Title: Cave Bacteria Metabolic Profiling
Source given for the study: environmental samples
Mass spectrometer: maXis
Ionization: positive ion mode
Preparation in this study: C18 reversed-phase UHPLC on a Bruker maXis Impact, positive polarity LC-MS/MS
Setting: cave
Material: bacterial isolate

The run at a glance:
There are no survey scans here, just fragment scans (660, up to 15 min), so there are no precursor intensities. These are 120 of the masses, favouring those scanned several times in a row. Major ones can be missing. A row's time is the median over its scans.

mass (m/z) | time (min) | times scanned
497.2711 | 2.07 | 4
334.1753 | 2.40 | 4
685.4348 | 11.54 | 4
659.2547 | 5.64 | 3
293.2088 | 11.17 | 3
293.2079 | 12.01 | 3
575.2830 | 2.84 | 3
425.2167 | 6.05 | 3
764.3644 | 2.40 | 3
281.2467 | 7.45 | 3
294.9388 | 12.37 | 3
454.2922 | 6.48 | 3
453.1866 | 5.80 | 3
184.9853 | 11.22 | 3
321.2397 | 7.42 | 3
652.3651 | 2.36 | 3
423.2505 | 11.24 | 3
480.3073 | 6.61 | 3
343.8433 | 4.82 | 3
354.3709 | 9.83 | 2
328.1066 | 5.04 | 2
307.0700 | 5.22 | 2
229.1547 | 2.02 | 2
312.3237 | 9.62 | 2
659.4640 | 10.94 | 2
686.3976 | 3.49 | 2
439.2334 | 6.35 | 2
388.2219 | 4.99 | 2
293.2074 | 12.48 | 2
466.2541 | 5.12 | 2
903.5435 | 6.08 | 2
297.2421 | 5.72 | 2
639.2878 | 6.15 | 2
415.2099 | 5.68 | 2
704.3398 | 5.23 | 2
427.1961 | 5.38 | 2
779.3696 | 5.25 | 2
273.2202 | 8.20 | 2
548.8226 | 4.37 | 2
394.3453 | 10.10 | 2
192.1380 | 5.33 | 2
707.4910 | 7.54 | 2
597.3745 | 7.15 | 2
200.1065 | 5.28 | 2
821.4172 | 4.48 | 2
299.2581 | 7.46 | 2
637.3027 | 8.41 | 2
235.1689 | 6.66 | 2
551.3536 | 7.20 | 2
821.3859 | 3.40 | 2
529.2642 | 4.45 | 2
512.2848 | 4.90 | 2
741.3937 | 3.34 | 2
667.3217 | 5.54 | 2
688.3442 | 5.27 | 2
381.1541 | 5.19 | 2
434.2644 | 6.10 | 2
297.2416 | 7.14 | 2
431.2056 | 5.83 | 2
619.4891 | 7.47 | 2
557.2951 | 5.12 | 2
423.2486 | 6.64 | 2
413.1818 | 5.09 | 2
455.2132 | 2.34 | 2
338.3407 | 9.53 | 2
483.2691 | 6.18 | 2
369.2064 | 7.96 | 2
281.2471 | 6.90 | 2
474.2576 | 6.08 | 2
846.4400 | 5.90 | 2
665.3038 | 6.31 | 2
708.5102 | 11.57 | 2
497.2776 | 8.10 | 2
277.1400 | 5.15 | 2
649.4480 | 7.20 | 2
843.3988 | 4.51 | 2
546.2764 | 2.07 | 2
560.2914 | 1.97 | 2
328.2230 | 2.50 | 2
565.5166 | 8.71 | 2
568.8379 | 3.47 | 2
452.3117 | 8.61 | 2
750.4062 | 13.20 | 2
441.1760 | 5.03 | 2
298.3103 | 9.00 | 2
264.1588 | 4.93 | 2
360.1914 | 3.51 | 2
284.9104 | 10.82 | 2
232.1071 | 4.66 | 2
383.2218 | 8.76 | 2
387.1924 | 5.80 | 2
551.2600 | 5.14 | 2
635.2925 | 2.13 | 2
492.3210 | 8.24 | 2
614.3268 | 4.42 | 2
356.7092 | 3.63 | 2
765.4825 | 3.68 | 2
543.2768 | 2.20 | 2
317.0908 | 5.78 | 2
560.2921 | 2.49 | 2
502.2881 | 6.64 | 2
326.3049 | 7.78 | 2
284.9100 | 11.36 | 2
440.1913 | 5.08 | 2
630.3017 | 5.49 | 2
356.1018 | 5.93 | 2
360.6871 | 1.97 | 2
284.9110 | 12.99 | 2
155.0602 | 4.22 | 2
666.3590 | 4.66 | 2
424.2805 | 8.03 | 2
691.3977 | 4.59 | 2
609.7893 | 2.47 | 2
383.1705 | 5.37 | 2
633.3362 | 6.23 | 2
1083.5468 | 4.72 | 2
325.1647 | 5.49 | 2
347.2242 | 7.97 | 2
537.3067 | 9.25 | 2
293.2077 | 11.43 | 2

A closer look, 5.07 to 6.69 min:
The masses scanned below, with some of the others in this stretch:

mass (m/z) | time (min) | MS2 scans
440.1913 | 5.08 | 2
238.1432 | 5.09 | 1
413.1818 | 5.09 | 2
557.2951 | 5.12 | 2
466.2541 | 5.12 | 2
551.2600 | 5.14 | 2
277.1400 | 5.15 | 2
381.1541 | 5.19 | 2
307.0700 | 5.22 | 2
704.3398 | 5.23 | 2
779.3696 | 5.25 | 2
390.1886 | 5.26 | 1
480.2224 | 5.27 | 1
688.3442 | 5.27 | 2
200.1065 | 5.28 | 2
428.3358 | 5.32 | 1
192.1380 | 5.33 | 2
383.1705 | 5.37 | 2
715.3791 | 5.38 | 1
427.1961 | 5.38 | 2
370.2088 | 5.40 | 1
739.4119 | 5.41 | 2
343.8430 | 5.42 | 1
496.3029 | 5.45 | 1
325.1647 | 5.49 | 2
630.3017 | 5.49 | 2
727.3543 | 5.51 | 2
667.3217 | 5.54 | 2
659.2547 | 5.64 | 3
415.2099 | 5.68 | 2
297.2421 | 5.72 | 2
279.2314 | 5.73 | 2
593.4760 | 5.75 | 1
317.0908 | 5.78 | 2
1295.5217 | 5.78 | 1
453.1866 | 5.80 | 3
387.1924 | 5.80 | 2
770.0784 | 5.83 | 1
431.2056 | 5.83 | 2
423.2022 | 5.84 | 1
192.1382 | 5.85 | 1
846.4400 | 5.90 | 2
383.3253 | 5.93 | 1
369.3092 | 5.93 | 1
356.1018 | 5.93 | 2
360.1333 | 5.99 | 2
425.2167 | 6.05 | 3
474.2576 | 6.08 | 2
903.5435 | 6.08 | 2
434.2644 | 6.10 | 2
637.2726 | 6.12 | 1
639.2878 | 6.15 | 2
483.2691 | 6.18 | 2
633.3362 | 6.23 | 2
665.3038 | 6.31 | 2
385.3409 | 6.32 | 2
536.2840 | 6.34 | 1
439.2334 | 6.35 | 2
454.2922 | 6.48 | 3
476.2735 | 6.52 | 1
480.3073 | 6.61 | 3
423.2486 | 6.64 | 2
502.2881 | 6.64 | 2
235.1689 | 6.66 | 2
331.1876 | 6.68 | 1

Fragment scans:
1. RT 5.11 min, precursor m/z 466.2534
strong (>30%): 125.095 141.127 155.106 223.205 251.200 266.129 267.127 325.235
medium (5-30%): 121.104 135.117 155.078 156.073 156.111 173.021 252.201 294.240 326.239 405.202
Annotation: Neutral losses: C2H8NO4P to 325.235.

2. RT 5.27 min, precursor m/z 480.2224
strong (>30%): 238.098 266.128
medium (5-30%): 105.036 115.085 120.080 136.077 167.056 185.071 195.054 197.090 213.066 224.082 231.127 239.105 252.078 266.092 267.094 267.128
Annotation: Low-mass fragments fit 115.085 C5H11N2O+.

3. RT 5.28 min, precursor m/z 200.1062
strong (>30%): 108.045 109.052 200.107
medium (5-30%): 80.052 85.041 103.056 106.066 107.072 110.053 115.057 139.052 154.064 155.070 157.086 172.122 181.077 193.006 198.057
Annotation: Ion C13H14NO+, likely [M+H]+ of C13H13NO; structure open.
Assigned peaks: 103.056 = C8H7+ | 106.066 = C7H8N+ | 108.045 = C6H6NO+ | 154.064 = C11H8N+ | 200.107 = C13H14NO+ precursor
Possible structures for C13H13NO [M+H]+ (probability): p-(p-Toluidino)phenol, Cc1ccc(Nc2ccc(O)cc2)cc1: 0.21 | other: 0.79

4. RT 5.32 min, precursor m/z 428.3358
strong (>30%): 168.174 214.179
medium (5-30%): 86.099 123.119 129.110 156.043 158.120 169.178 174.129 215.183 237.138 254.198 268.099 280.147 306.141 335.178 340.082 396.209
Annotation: Low-mass fragments fit 168.174 C11H22N+.

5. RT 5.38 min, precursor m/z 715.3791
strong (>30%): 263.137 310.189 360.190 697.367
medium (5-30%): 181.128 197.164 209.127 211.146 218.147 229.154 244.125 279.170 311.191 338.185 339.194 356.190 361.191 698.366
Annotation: Neutral losses: H2O to 697.367. Formula candidates: C42H52FN2O7+ 0.89. Top candidate: [M+H]+ of C42H51FN2O7. Assuming C42H52FN2O7+: fragment formulas: 697.367 C42H50FN2O6+, 229.154 C11H21N2O3+, 197.164 C11H21N2O+.

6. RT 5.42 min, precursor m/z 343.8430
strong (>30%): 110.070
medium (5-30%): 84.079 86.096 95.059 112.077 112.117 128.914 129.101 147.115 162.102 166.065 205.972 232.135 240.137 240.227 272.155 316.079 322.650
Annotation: Low-mass fragments fit 86.096 C5H12N+, 84.079 C5H10N+. Commonly read as 84.079 (lysine or pipecolate immonium), though other structures fit.

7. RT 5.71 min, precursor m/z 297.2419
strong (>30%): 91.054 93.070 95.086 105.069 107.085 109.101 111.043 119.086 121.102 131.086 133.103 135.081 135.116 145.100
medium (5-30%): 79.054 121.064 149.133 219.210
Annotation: A weak lead: FA 18:2;O, C18H32O3, [M+H]+.
Assigned peaks: 79.054 = C6H7+ | 91.054 = C7H7+ | 93.070 = C7H9+ | 95.086 = C7H11+ | 105.069 = C8H9+ | 107.085 = C8H11+ | 109.101 = C8H13+ | 111.043 = C6H7O2+ | 119.086 = C9H11+ | 121.064 = C8H9O+ | 121.102 = C9H13+ | 131.086 = C10H11+ | 133.103 = C10H13+ | 135.081 = C9H11O+ | 135.116 = C10H15+ | 145.100 = C11H13+ | 149.133 = C11H17+ | 219.210 = C16H27+

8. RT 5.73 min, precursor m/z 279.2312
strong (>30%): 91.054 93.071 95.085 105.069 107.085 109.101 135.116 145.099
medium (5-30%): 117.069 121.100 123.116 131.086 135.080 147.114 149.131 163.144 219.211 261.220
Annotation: Appears at about the same time as scan 7, and the two masses fit one molecule, C18H32O3, as [M+H]+ there and [M+H-H2O]+ here. The ion is then C18H31O2+.
Assigned peaks: 91.054 = C7H7+ | 93.071 = C7H9+ | 95.085 = C7H11+ | 105.069 = C8H9+ | 107.085 = C8H11+ | 109.101 = C8H13+ | 117.069 = C9H9+ | 121.100 = C9H13+ | 123.116 = C9H15+ | 131.086 = C10H11+ | 135.080 = C9H11O+ | 135.116 = C10H15+ | 149.131 = C11H17+ | 219.211 = C16H27+ | 261.220 = C18H29O+

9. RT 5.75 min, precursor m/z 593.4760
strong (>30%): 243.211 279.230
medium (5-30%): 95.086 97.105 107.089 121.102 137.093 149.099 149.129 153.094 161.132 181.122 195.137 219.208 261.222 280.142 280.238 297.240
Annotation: Elutes with scan 7, and the two masses fit one molecule, C18H32O3, as [M+H]+ there and [2M+H]+ here. The ion is then C36H65O6+.
Assigned peaks: 95.086 = C7H11+ | 121.102 = C9H13+ | 161.132 = C12H17+ | 181.122 = C11H17O2+ | 195.137 = C12H19O2+ | 243.211 = C18H27+ | 261.222 = C18H29O+ | 279.230 = C18H31O2+ | 297.240 = C18H33O3+

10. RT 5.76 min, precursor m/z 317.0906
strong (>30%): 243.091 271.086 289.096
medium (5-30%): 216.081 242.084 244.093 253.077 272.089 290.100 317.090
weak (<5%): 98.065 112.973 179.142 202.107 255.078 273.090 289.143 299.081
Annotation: Ion C19H13N2O3+, likely [M+H]+ of C19H12N2O3; structure open.
Assigned peaks: 216.081 = C16H10N+ | 243.091 = C17H11N2+ | 271.086 = C18H11N2O+ | 289.096 = C18H13N2O2+ | 317.090 = C19H13N2O3+ precursor
Possible structures for C19H12N2O3 [M+H]+ (probability): 1-benzoyl-9H-pyrido[3,4-b]indole-3-carboxylic acid, O=C(O)c1cc2c([nH]c3ccccc32)c(C(=O)c2ccccc2)n1: 0.16 | other: 0.84

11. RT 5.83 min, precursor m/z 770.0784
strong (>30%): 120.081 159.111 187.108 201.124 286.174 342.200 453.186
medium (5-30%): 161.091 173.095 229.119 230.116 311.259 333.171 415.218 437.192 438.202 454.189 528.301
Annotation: Low-mass fragments fit 161.091 C6H13N2O3+.

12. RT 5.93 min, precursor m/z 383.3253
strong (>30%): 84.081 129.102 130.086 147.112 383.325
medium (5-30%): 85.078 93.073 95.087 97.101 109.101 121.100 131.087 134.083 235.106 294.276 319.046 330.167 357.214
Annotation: Ion formula C22H43N2O3+; adduct and structure open.
Assigned peaks: 84.081 = C5H10N+ | 85.078 = C4H9N2+ | 95.087 = C7H11+ | 97.101 = C7H13+ | 109.101 = C8H13+ | 121.100 = C9H13+ | 129.102 = C6H13N2O+ | 130.086 = C6H12NO2+ | 147.112 = C6H15N2O2+ | 383.325 = C22H43N2O3+ precursor

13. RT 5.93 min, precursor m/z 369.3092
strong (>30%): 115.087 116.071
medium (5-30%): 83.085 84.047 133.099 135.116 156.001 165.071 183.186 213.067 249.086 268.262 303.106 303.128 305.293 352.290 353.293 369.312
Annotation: A weak lead: FA 16:1 amide of ornithine, C21H40N2O3, [M+H]+.
Assigned peaks: 83.085 = C6H11+ | 115.087 = C5H11N2O+ | 116.071 = C5H10NO2+ | 133.099 = C5H13N2O2+ | 135.116 = C10H15+ | 183.186 = C11H23N2+ | 268.262 = C17H34NO+ | 305.293 = C20H37N2+ | 369.312 = C21H41N2O3+ precursor

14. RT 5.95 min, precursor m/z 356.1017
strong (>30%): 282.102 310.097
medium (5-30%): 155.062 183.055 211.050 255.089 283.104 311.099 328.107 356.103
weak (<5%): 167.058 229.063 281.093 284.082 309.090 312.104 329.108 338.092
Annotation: Ion C21H14N3O3+, likely [M+H]+ of C21H13N3O3; structure open.
Assigned peaks: 155.062 = C10H7N2+ | 183.055 = C11H7N2O+ | 211.050 = C12H7N2O2+ | 282.102 = C19H12N3+ | 310.097 = C20H12N3O+ | 328.107 = C20H14N3O2+ | 338.092 = C21H12N3O2+ | 356.103 = C21H14N3O3+ precursor
Possible structures for C21H13N3O3 [M+H]+ (probability): Pityriacitrin B, O=C(O)c1cc2c([nH]c3ccccc32)c(C(=O)c2c[nH]c3ccccc23)n1: 0.43 | O=C(O)c1cc2c([nH]c3ccccc32)c(=O)c(-c2c[nH]c3ccccc23)n1: 0.10 | other: 0.47

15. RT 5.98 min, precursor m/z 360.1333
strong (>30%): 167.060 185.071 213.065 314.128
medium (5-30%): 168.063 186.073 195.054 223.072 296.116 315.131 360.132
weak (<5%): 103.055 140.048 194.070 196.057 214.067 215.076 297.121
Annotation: [M+H]+ of C21H17N3O3, probably O=C(NC(Cc1ccccc1)C(=O)O)c1nccc2c1[nH]c1ccccc12. Likely class: Carboxylic acids and derivatives.
Assigned peaks: 140.048 = C10H6N+ | 167.060 = C11H7N2+ | 185.071 = C11H9N2O+ | 195.054 = C12H7N2O+ | 213.065 = C12H9N2O2+ | 314.128 = C20H16N3O+ | 360.132 = C21H18N3O3+ precursor
Possible structures for C21H17N3O3 [M+H]+ (probability): O=C(NC(Cc1ccccc1)C(=O)O)c1nccc2c1[nH]c1ccccc12: 0.73 | O=C(NC(Cc1ccccc1)C(=O)O)c1cc2c(cn1)[nH]c1ccccc12: 0.06 | other: 0.21

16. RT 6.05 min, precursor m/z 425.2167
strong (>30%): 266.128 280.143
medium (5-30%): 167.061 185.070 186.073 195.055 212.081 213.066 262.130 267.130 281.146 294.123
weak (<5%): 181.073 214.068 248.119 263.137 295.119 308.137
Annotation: Tentatively CC(C)CC(NC(=O)c1cc2c(cn1)[nH]c1ccccc12)C(=O)NC(C(=O)O)C(C)C or a related isomer (C23H28N4O4, [M+H]+). Likely class: Carboxylic acids and derivatives.
Assigned peaks: 167.061 = C11H7N2+ | 185.070 = C11H9N2O+ | 195.055 = C12H7N2O+ | 212.081 = C12H10N3O+ | 213.066 = C12H9N2O2+ | 248.119 = C16H14N3+ | 266.128 = C16H16N3O+ | 280.143 = C17H18N3O+ | 294.123 = C17H16N3O2+ | 308.137 = C18H18N3O2+
Possible structures for C23H28N4O4 [M+H]+ (probability): CC(C)CC(NC(=O)c1cc2c(cn1)[nH]c1ccccc12)C(=O)NC(C(=O)O)C(C)C: 0.22 | CCC(C)C(NC(=O)c1cc2c(cn1)[nH]c1ccccc12)C(=O)NC(C(=O)O)C(C)C: 0.19 | other: 0.59

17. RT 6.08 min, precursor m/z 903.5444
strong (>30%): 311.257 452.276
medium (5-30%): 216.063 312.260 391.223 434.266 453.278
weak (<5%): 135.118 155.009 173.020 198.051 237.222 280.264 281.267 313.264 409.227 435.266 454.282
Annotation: Best ion formula, uncertain: C42H85N2O14P2+. Likely class: Glycerophospholipids.
Assigned peaks: 216.063 = C5H15NO6P+ | 280.264 = C18H34NO+ | 311.257 = C19H35O3+

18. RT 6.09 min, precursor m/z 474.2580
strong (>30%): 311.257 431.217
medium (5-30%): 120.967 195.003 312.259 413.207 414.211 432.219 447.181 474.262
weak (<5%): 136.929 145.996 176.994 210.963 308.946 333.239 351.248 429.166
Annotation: A weak lead: LPE 16:1, C21H42NO7P, [M+Na]+.
Assigned peaks: 120.967 = C2H2O4P+ | 145.996 = C2H6NNaO3P+ | 195.003 = C3H9NaO6P+ | 333.239 = C19H34NaO3+ | 351.248 = C19H36NaO4+ | 413.207 = C19H35NaO6P+ | 431.217 = C19H37NaO7P+ | 474.262 = C21H42NNaO7P+ precursor

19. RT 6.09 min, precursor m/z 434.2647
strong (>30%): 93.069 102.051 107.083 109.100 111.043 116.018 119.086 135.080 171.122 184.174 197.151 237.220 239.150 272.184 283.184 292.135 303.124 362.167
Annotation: Best ion formula, uncertain: C21H41NO6P+. This ion alone may not settle the call.

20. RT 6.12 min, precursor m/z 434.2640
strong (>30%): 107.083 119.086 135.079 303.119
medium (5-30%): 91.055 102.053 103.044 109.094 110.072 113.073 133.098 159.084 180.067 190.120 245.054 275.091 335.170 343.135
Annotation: Best ion formula, uncertain: C21H41NO6P+. This ion alone may not settle the call.

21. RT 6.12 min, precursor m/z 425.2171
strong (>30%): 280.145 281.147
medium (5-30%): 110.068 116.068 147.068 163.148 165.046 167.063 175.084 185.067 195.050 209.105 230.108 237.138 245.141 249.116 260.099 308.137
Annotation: Ion C23H29N4O4+, likely [M+H]+ of C23H28N4O4; structure open. A better scan would help confirm this.
Assigned peaks: 163.148 = C12H19+ | 185.067 = C6H9N4O3+ | 195.050 = C7H7N4O3+ | 237.138 = C16H17N2+ | 245.141 = C13H17N4O+ | 249.116 = C15H13N4+ | 280.145 = C17H18N3O+ | 308.137 = C18H18N3O2+
Possible structures for C23H28N4O4 [M+H]+ (probability): CC(C)CC(NC(=O)c1cc2c(cn1)[nH]c1ccccc12)C(=O)NC(C(=O)O)C(C)C: 0.20 | CCC(C)C(NC(=O)c1cc2c(cn1)[nH]c1ccccc12)C(=O)NC(C(=O)O)C(C)C: 0.17 | other: 0.63

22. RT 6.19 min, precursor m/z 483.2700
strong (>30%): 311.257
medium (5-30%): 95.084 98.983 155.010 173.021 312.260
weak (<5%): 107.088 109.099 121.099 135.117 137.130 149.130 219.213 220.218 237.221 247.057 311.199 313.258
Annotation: A weak lead: LPG 16:1, C22H43O9P, [M+H]+.
Assigned peaks: 95.084 = C7H11+ | 98.983 = H4O4P+ | 135.117 = C10H15+ | 155.010 = C3H8O5P+ | 173.021 = C3H10O6P+ | 237.221 = C16H29O+ | 311.257 = C19H35O3+

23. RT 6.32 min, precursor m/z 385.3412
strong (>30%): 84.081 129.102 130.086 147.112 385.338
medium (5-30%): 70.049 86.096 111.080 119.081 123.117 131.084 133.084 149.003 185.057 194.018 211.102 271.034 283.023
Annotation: Ion formula C22H45N2O3+; adduct and structure open. Likely class: Carboxylic acids and derivatives.
Assigned peaks: 84.081 = C5H10N+ | 86.096 = C5H12N+ | 111.080 = C7H11O+ | 119.081 = C4H11N2O2+ | 123.117 = C9H15+ | 129.102 = C6H13N2O+ | 130.086 = C6H12NO2+ | 131.084 = C10H11+ | 147.112 = C6H15N2O2+
Possible structures for C22H44N2O3 [M+H]+ (probability): 2-amino-6-(hexadecanoylamino)hexanoic acid, CCCCCCCCCCCCCCCC(=O)NCCCCC(N)C(=O)O: 0.20 | Lys-C16:0, CCCCCCCCCCCCCCCC(=O)NC(CCCCN)C(=O)O: 0.18 | other: 0.62

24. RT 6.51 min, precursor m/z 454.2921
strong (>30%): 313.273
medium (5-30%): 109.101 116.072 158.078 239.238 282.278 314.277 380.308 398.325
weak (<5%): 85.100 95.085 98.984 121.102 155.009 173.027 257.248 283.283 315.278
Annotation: Fragments are those of a lysophosphatidylethanolamine. Mass fits LPE 16:0, C21H44NO7P, as [M+H]+.
Assigned peaks: 109.101 = C8H13+ | 116.072 = C5H10NO2+ | 239.238 = C16H31O+ | 282.278 = C18H36NO+ | 313.273 = C19H37O3+

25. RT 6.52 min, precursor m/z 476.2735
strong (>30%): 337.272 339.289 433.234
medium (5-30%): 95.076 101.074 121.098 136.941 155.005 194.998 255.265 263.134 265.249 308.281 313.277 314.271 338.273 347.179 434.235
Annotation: Elutes with scan 24, and together they fit one molecule, C21H44NO7P, as [M+H]+ there and [M+Na]+ here. Likely the lipid LPE 16:0 (C21H44NO7P, [M+Na]+). A better scan would help confirm this.
Assigned peaks: 265.249 = C16H34NaO+ | 313.277 = C19H37O3+ | 314.271 = C18H36NO3+ | 337.272 = C19H38NaO3+ | 339.289 = C19H40NaO3+ | 433.234 = C19H39NaO7P+

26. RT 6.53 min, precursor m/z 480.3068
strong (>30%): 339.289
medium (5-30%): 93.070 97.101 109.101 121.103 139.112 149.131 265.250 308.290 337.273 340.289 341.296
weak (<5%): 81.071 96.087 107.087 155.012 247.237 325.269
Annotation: lysophosphatidylethanolamine; LPE 18:1; C23H46NO7P; [M+H]+. The chain is known only by its carbons and double bonds.
Assigned peaks: 81.071 = C6H9+ | 93.070 = C7H9+ | 97.101 = C7H13+ | 107.087 = C8H11+ | 109.101 = C8H13+ | 139.112 = C9H15O+ | 149.131 = C11H17+ | 265.250 = C18H33O+ | 337.273 = C21H37O3+ | 339.289 = C21H39O3+

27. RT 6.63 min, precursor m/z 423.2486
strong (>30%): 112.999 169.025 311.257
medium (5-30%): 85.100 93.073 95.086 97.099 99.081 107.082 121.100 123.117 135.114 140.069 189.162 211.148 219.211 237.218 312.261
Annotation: Ion C20H40O7P+, likely [M+H]+ of C20H39O7P; structure open. Likely class: Glycerophospholipids.
Assigned peaks: 85.100 = C6H13+ | 95.086 = C7H11+ | 99.081 = C6H11O+ | 112.999 = CH6O4P+ | 121.100 = C9H13+ | 123.117 = C9H15+ | 169.025 = C4H10O5P+ | 189.162 = C14H21+ | 219.211 = C16H27+ | 311.257 = C19H35O3+
Possible structures for C20H39O7P [M+H]+ (probability): CCCCCCC=CCCCCCCCC(=O)OCC(O)COP(=O)(O)OC (in silico): 0.18 | other: 0.82

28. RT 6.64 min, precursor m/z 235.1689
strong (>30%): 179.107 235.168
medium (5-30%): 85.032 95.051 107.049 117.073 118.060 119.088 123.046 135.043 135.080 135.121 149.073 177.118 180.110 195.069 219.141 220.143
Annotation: Ion formula C15H23O2+; adduct and structure open.

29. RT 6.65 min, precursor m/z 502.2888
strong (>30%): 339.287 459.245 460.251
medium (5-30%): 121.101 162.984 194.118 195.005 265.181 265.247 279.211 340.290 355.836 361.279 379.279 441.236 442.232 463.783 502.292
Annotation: Comes out with scan 26, and together they fit one molecule, C23H46NO7P, as [M+H]+ there and [M+Na]+ here. The ion is then C23H46NNaO7P+.
Assigned peaks: 121.101 = C9H13+ | 194.118 = C11H16NO2+ | 265.181 = C16H25O3+ | 265.247 = C16H34NaO+ | 379.279 = C21H40NaO4+ | 441.236 = C21H39NaO6P+ | 442.232 = C20H38NNaO6P+ | 459.245 = C21H41NaO7P+ | 502.292 = C23H46NNaO7P+ precursor

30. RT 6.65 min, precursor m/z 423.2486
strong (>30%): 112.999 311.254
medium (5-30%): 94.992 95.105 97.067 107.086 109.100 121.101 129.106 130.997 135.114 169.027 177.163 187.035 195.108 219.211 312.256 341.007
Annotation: Ion C20H40O7P+, likely [M+H]+ of C20H39O7P; structure open. Likely class: Glycerophospholipids. A better scan would help confirm this.
Assigned peaks: 107.086 = C8H11+ | 109.100 = C8H13+ | 112.999 = CH6O4P+ | 121.101 = C9H13+ | 177.163 = C13H21+ | 187.035 = C4H12O6P+ | 219.211 = C16H27+
Possible structures for C20H39O7P [M+H]+ (probability): CCCCCCC=CCCCCCCCC(=O)OCC(O)COP(=O)(O)OC (in silico): 0.15 | other: 0.85

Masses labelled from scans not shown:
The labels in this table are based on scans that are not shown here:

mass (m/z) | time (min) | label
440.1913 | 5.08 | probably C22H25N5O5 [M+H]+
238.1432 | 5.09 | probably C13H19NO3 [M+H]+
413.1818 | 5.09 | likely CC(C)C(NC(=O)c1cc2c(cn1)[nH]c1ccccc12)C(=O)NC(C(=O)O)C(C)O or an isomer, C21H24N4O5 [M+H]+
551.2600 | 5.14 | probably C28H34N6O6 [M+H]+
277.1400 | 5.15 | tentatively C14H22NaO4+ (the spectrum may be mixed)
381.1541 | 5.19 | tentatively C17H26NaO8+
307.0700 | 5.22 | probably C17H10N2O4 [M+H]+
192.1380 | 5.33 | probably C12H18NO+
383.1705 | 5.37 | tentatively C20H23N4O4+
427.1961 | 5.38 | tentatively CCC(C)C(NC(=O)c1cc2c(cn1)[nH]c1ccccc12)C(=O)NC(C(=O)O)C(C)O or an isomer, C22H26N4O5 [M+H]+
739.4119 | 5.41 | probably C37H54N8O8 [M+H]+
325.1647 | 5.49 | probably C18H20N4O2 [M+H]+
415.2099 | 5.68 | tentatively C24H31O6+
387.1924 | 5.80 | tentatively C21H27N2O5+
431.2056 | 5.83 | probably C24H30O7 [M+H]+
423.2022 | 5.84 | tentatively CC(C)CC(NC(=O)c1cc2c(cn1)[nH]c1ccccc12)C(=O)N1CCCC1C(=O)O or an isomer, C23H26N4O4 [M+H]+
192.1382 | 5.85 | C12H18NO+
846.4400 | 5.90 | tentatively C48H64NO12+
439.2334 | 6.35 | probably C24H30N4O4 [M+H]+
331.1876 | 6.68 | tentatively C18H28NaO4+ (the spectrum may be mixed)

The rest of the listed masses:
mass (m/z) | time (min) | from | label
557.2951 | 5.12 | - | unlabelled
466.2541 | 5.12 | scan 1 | unlabelled
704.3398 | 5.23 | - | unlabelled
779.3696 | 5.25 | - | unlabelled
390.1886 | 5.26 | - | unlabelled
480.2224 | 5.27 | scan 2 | unlabelled
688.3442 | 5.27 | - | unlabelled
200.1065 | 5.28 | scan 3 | probably C13H13NO [M+H]+
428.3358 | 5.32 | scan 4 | unlabelled
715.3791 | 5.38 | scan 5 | unlabelled
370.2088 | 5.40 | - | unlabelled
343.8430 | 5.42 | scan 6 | unlabelled
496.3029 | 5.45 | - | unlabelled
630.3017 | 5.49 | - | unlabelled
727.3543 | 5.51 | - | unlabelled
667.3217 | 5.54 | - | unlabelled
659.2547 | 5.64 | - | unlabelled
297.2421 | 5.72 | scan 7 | tentatively FA 18:2;O, C18H32O3 [M+H]+
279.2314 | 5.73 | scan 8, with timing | probably [M+H-H2O]+ of the molecule that gives 297.2421 (tentatively FA 18:2;O)
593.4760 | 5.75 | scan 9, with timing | probably [2M+H]+ of the molecule that gives 297.2421 (tentatively FA 18:2;O)
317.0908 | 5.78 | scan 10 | probably C19H12N2O3 [M+H]+
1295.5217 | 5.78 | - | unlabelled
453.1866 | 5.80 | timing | probably [M+Na]+ of the molecule that gives 431.2056 (C24H30O7)
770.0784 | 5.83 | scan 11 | unlabelled
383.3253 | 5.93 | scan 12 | C22H43N2O3+
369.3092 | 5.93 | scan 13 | tentatively FA 16:1 amide of ornithine, C21H40N2O3 [M+H]+
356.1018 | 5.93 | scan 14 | probably C21H13N3O3 [M+H]+
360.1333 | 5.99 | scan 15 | likely O=C(NC(Cc1ccccc1)C(=O)O)c1nccc2c1[nH]c1ccccc12, C21H17N3O3 [M+H]+
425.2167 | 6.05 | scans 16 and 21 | tentatively CC(C)CC(NC(=O)c1cc2c(cn1)[nH]c1ccccc12)C(=O)NC(C(=O)O)C(C)C or an isomer, C23H28N4O4 [M+H]+
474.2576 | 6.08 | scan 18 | tentatively LPE 16:1, C21H42NO7P [M+Na]+
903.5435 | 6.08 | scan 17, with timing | probably [2M+H]+ of the molecule that gives 474.2576 (tentatively LPE 16:1)
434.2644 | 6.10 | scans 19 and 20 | tentatively C21H41NO6P+
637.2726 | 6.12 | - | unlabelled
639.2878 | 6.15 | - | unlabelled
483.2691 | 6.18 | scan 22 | tentatively LPG 16:1, C22H43O9P [M+H]+
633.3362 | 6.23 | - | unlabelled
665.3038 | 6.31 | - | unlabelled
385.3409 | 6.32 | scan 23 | C22H45N2O3+
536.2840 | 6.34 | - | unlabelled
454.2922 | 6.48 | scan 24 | LPE 16:0, C21H44NO7P [M+H]+
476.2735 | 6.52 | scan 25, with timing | probably [M+Na]+ of the molecule that gives 454.2922 (LPE 16:0)
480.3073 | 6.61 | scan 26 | LPE 18:1, C23H46NO7P [M+H]+
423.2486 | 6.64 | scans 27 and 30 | probably C20H39O7P [M+H]+
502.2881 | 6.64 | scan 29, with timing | probably [M+Na]+ of the molecule that gives 480.3073 (LPE 18:1)
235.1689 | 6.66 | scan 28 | probably C15H23O2+

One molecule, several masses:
- At 5.72 min, 3 masses probably come from one molecule, tentatively FA 18:2;O (C18H32O3): 297.2421 [M+H]+, 279.2314 [M+H-H2O]+ and 593.4760 [2M+H]+.
- At 5.83 min, 2 masses probably come from one molecule, C24H30O7: 431.2056 [M+H]+ and 453.1866 [M+Na]+.
- At 6.08 min, 2 masses probably come from one molecule, tentatively LPE 16:1 (C21H42NO7P): 474.2576 [M+Na]+ and 903.5435 [2M+H]+.
- At 6.48 min, 2 masses probably come from one molecule, LPE 16:0 (C21H44NO7P): 454.2922 [M+H]+ and 476.2735 [M+Na]+.
- At 6.61 min, 2 masses probably come from one molecule, LPE 18:1 (C23H46NO7P): 480.3073 [M+H]+ and 502.2881 [M+Na]+.